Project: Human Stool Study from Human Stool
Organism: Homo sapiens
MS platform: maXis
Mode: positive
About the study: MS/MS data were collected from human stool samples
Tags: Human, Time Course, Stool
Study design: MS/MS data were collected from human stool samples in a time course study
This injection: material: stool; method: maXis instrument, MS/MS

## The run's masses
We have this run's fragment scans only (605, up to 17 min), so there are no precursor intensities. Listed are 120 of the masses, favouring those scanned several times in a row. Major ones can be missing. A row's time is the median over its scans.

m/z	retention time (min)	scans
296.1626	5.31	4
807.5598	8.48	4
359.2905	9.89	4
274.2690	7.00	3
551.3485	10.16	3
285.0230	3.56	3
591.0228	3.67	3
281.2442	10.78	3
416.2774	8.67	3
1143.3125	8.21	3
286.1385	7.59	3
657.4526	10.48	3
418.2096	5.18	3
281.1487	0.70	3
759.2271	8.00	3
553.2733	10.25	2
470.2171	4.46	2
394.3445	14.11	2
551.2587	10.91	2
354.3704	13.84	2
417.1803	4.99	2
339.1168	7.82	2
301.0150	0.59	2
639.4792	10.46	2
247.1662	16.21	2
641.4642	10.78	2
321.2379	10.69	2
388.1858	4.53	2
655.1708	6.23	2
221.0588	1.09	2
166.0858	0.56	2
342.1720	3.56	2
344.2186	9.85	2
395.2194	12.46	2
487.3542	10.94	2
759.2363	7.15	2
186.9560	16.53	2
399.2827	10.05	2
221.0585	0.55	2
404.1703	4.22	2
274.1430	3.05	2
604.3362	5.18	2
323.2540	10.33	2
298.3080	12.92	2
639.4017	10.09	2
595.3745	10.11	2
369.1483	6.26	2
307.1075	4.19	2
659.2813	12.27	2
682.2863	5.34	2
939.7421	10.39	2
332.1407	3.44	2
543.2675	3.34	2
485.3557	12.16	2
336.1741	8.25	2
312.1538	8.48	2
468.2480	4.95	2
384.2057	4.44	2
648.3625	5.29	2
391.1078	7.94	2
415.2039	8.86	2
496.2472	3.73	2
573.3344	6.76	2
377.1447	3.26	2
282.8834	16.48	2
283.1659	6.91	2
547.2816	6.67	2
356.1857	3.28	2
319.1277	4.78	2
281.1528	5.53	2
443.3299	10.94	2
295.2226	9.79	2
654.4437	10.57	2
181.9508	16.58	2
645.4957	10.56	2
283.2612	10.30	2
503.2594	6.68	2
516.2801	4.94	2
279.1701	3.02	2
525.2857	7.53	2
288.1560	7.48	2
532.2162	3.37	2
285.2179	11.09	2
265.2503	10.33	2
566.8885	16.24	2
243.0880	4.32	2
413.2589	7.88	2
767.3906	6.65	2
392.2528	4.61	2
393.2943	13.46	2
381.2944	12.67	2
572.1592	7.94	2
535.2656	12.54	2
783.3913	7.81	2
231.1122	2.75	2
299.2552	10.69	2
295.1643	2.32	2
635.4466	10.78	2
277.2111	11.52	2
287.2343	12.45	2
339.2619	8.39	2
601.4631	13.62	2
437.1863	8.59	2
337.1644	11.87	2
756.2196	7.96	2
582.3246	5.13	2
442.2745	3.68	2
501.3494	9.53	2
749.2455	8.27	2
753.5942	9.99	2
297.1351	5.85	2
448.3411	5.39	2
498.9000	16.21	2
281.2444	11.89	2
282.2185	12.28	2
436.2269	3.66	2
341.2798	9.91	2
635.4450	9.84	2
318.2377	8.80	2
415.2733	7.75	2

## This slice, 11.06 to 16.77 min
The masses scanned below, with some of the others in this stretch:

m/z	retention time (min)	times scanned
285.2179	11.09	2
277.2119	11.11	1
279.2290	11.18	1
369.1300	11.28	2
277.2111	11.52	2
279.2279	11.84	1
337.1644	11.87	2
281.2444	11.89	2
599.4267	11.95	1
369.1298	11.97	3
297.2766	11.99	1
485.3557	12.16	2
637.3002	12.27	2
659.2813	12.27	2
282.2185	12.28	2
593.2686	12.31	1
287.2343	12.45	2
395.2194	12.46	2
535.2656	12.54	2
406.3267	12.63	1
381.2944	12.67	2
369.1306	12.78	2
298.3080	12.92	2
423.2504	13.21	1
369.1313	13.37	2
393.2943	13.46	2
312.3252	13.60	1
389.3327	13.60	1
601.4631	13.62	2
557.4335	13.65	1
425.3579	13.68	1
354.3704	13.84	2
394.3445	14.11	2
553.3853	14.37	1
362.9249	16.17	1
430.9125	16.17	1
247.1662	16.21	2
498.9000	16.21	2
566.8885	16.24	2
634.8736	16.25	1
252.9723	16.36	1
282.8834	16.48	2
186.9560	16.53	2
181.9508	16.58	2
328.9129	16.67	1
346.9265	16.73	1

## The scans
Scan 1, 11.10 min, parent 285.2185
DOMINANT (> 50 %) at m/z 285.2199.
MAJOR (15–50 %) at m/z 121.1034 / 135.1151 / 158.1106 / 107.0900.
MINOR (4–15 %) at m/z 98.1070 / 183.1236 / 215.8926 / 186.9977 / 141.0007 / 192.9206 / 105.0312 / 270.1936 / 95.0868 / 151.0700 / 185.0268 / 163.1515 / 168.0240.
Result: Ion formula probably C20H29O+. This scan alone may not settle the call. Much of the strong signal is not assigned to this ion.

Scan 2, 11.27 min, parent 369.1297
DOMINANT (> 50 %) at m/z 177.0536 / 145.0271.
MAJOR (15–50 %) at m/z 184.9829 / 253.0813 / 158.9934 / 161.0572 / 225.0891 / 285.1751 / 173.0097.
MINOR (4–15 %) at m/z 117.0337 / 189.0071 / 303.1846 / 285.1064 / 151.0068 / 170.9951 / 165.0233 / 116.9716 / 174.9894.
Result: Ion formula probably C21H21O6+. This scan alone may not settle the call. Much of the strong signal is not assigned to this ion.

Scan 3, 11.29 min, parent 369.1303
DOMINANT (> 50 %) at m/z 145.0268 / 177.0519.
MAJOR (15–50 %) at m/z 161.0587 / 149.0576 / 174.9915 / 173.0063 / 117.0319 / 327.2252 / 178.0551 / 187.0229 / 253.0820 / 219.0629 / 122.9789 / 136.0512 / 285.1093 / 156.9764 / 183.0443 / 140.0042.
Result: Ion C21H21O6+, likely [M+H]+ of C21H20O6; structure open. Much of the strong signal is not assigned to this ion.

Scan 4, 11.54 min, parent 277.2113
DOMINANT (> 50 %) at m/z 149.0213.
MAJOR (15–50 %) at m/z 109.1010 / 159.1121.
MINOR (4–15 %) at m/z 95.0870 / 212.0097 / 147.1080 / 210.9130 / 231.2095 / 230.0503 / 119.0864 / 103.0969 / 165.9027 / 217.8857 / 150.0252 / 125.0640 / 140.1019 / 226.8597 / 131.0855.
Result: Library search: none. Formula: undetermined. Low-mass fragments fit 103.0969 C3H11N4+.

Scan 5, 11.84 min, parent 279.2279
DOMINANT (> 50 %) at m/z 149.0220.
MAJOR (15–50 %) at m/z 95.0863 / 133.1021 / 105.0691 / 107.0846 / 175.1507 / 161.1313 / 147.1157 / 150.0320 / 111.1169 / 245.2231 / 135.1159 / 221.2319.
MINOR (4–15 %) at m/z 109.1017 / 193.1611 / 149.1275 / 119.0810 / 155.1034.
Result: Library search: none. Formula: undetermined. Low-mass fragments fit 111.1169 C8H15+.

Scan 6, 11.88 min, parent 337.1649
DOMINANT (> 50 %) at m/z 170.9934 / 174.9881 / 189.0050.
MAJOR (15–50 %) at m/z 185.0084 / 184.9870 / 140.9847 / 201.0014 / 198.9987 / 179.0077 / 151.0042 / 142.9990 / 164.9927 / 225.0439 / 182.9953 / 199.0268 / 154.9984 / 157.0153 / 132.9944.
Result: Reads as metal adduct ion.

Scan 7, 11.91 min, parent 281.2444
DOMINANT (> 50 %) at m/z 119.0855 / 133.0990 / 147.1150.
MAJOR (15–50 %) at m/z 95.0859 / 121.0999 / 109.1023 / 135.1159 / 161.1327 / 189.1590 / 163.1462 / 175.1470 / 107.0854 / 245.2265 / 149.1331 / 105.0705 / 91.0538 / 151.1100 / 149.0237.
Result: The ion is C18H33O2+. This scan alone may not settle the call.
Annotated peaks:
  91.0538 C7H7+
  95.0859 C7H11+ loss of C11H22O2
  105.0705 C8H9+
  107.0854 C8H11+ loss of C10H22O2
  109.1023 C8H13+ loss of C10H20O2
  119.0855 C9H11+
  121.0999 C9H13+ loss of C9H20O2
  135.1159 C10H15+ loss of C8H18O2
  147.1150 C11H15+
  149.1331 C11H17+ loss of C7H16O2
  151.1100 C10H15O+ loss of C8H18O
  245.2265 C18H29+ loss of 2 H2O

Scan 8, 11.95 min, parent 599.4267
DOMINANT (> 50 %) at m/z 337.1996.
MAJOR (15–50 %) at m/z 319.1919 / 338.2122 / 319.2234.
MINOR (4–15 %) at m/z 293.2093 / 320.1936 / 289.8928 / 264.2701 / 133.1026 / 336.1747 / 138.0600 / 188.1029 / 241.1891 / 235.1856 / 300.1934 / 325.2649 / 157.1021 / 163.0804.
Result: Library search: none. Formula: undetermined.

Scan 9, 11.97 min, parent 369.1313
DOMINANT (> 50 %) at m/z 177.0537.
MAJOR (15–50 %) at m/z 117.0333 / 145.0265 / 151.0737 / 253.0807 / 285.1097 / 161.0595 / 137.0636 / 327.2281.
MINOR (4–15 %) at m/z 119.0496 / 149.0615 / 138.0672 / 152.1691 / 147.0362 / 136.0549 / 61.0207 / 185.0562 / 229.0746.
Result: Ion formula probably C21H21O6+.
Ranked candidates for C21H20O6 [M+H]+:
  0.08 COc1ccc(C=CC(=O)CC(=O)C=Cc2ccc(O)c(OC)c2)cc1O
  0.05 curcumin, COc1cc(C=CC(=O)CC(=O)C=Cc2ccc(O)c(OC)c2)ccc1O
  0.04 COc1ccc(C=CC(=O)CC(=O)C=Cc2cccc(O)c2OC)cc1O
  0.04 COc1cc(C=CC(=O)CC(=O)C=Cc2ccc(O)c(CO)c2)ccc1O
  0.04 1,7-bis(3-hydroxy-4-methoxyphenyl)hepta-1,6-diene-3,5-dione, COc1ccc(C=CC(=O)CC(=O)C=Cc2ccc(OC)c(O)c2)cc1O
  0.75 other
Annotated peaks:
  117.0333 C8H5O+
  119.0496 C8H7O+
  149.0615 C9H9O2+
  151.0737 C9H11O2+
  161.0595 C10H9O2+
  177.0537 C10H9O3+ loss of C11H12O3
  285.1097 C17H17O4+ loss of C4H4O2

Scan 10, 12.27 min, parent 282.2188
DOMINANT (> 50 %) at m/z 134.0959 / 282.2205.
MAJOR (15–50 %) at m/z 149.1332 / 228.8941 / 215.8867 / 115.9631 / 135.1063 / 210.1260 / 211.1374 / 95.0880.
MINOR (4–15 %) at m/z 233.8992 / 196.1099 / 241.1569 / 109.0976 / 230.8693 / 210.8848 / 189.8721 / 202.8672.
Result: Ion formula probably C20H28N+. This scan alone may not settle the call. Much of the strong signal is not assigned to this ion.

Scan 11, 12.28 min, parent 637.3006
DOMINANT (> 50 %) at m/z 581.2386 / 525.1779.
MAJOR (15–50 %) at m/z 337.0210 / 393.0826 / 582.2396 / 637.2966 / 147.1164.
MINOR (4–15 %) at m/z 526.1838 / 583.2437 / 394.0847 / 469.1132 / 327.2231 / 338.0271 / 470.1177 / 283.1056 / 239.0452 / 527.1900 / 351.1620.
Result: Ion formula probably C33H51O8P2+.
Ranked candidates for C33H50O8P2 [M+H]+:
  0.47 CC(C)(C)c1ccc(OP2(=O)OCC3(CO2)COP(=O)(Oc2ccc(C(C)(C)C)cc2C(C)(C)C)OC3)c(C(C)(C)C)c1
  0.53 other
Annotated peaks:
  147.1164 C11H15+
  393.0826 C15H23O8P2+
  469.1132 C21H27O8P2+ loss of C12H24
  525.1779 C25H35O8P2+ loss of C8H16
  581.2386 C29H43O8P2+ loss of C4H8

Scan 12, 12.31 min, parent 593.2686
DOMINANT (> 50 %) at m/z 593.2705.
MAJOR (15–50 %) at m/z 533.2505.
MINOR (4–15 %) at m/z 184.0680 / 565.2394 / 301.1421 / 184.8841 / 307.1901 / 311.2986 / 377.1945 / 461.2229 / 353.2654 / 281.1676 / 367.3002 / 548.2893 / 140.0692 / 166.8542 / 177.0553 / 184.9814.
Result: Ion formula probably C32H42NaO9+. This scan alone may not settle the call.

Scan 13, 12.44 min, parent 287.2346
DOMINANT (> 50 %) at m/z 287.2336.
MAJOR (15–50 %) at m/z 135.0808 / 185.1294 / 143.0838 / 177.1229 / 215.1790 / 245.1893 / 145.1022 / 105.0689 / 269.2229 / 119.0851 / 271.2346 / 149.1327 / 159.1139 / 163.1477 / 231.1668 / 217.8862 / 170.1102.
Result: Ion formula probably C20H31O+.

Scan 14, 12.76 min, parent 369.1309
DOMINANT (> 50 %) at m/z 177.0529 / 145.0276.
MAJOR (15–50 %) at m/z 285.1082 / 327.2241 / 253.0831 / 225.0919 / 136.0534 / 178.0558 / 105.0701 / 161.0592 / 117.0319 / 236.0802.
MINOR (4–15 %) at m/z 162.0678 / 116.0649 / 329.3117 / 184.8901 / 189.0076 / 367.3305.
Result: Ion C21H21O6+, likely [M+H]+ of C21H20O6; structure open.

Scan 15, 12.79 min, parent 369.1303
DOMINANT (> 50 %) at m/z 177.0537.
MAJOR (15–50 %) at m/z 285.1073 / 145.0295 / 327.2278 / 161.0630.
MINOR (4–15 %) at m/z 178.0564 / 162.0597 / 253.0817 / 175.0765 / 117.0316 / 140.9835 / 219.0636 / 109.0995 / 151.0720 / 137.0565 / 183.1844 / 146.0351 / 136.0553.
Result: [M+H]+ of C21H20O6; a weak lead is curcumin, COc1cc(C=CC(=O)CC(=O)C=Cc2ccc(O)c(OC)c2)ccc1O or something close to it.
Ranked candidates for C21H20O6 [M+H]+:
  0.26 curcumin, COc1cc(C=CC(=O)CC(=O)C=Cc2ccc(O)c(OC)c2)ccc1O
  0.05 COc1ccc(C=CC(=O)CC(=O)C=Cc2ccc(O)c(OC)c2)c(O)c1
  0.03 COc1ccc(C=CC(=O)CC(=O)C=Cc2ccc(O)c(OC)c2)cc1O
  0.03 COc1ccc(C=CC(=O)CC(=O)C=Cc2cccc(O)c2OC)cc1O
  0.63 other
Annotated peaks:
  109.0995 C8H13+
  145.0295 C9H5O2+
  175.0765 C11H11O2+ loss of C10H10O4
  177.0537 C10H9O3+ loss of C11H12O3
  219.0636 C12H11O4+ loss of C9H10O2

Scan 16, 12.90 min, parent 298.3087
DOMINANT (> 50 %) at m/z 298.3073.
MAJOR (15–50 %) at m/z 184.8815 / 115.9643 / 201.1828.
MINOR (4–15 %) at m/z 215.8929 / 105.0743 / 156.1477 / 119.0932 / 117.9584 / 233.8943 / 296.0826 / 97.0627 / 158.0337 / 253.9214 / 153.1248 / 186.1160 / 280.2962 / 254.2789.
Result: Ion formula probably C19H40NO+. This scan alone may not settle the call. Much of the strong signal is not assigned to this ion.

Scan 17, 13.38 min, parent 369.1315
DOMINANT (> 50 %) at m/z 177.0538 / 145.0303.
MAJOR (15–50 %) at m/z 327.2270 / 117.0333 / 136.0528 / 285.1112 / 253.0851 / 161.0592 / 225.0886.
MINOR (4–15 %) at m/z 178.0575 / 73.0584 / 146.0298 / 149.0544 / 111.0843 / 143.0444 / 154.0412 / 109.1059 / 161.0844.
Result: Ion C21H21O6+, likely [M+H]+ of C21H20O6; structure open.
Annotated peaks:
  117.0333 C8H5O+
  145.0303 C9H5O2+
  161.0592 C10H9O2+
  177.0538 C10H9O3+ loss of C11H12O3
  225.0886 C15H13O2+ loss of C6H8O4
  253.0851 C16H13O3+ loss of C5H8O3
  285.1112 C17H17O4+ loss of C4H4O2

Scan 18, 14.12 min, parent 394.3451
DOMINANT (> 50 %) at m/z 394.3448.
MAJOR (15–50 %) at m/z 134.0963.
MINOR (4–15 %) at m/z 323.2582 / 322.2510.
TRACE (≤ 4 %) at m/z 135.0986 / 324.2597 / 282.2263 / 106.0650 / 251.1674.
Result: Likely DODPA, CC(C)(C)CC(C)(C)c1ccc(Nc2ccc(C(C)(C)CC(C)(C)C)cc2)cc1 (C28H43N, [M+H]+). Likely class: Benzene and substituted derivatives.
Ranked candidates for C28H43N [M+H]+:
  0.71 DODPA, CC(C)(C)CC(C)(C)c1ccc(Nc2ccc(C(C)(C)CC(C)(C)C)cc2)cc1
  0.12 CCCCCC(C)(C)c1ccc(Nc2ccc(C(C)(C)CCCCC)cc2)cc1
  0.04 CCC(C)(C)C(C)(C)c1ccc(Nc2ccc(C(C)(C)C(C)(C)CC)cc2)cc1
  0.13 other
Annotated peaks:
  134.0963 C9H12N+
  322.2510 C23H32N+ from *C(C)(C)c1ccc(Nc2ccc(C(C)(C)CC(C)(C)C)cc2)cc1
  394.3448 precursor

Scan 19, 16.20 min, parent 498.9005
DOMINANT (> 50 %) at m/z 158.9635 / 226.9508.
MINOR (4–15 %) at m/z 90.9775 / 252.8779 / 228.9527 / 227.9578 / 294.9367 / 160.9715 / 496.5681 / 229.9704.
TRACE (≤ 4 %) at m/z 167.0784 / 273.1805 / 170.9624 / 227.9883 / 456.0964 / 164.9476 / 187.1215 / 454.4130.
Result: Reads as salt cluster ion.

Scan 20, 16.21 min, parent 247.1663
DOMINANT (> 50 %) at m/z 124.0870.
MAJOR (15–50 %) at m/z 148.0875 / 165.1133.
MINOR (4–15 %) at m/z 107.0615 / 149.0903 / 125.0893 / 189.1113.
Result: Ion formula probably C12H19N6+.
Annotated peaks:
  107.0615 C6H7N2+ loss of C6H12N4
  124.0870 C6H10N3+ loss of C6H9N3
  148.0875 C8H10N3+ loss of C4H9N3
  165.1133 C8H13N4+ loss of C4H6N2
  189.1113 C10H13N4+ loss of C2H6N2

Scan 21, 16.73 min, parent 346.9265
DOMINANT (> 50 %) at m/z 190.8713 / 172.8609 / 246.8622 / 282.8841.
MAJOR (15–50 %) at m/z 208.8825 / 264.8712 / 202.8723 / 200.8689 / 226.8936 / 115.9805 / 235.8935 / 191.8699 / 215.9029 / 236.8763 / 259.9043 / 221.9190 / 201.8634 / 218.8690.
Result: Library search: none. Candidate ion formulas, none certain: C9H8BrN4O2S2+, score 0.09. Losses from the precursor: C6H10O4 to 200.8689.

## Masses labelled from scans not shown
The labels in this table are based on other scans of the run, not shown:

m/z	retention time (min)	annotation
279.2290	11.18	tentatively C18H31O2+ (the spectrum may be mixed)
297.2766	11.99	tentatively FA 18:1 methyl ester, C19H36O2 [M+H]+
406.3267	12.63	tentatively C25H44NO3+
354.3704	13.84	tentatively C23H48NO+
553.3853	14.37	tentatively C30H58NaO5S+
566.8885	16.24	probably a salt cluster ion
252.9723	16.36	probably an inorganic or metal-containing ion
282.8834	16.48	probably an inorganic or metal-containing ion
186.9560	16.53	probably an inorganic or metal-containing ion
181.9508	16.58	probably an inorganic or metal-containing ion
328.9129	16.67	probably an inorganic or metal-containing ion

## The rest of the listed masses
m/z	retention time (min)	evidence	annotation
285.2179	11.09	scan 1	tentatively C20H29O+ (the spectrum may be mixed)
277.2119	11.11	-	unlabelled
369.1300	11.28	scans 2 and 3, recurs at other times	probably C21H20O6 [M+H]+ (the spectrum may be mixed) (perhaps background, or a peak's tail)
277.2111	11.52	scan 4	unlabelled
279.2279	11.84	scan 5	unlabelled
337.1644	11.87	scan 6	probably a metal adduct ion
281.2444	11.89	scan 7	probably C18H33O2+
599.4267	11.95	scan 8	unlabelled
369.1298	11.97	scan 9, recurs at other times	tentatively C21H21O6+ (perhaps background, or a peak's tail)
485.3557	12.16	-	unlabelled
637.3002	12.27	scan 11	tentatively C33H51O8P2+
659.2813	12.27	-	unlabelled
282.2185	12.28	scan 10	tentatively C20H28N+ (the spectrum may be mixed)
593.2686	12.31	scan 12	tentatively C32H42NaO9+
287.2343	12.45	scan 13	tentatively C20H31O+
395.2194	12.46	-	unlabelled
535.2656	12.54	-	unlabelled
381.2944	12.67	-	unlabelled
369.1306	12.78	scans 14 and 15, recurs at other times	tentatively curcumin or an isomer, C21H20O6 [M+H]+ (perhaps background, or a peak's tail)
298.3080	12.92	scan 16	tentatively C19H40NO+ (the spectrum may be mixed)
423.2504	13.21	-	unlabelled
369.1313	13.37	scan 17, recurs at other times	probably C21H20O6 [M+H]+ (perhaps background, or a peak's tail)
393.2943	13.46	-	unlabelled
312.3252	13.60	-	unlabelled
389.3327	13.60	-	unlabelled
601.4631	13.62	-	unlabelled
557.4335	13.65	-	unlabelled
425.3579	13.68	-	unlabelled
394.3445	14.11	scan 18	likely DODPA, C28H43N [M+H]+, usually a lab contaminant
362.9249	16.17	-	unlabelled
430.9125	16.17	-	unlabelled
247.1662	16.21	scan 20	tentatively C12H19N6+
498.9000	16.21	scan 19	probably a salt cluster ion
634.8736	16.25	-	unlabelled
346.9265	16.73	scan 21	unlabelled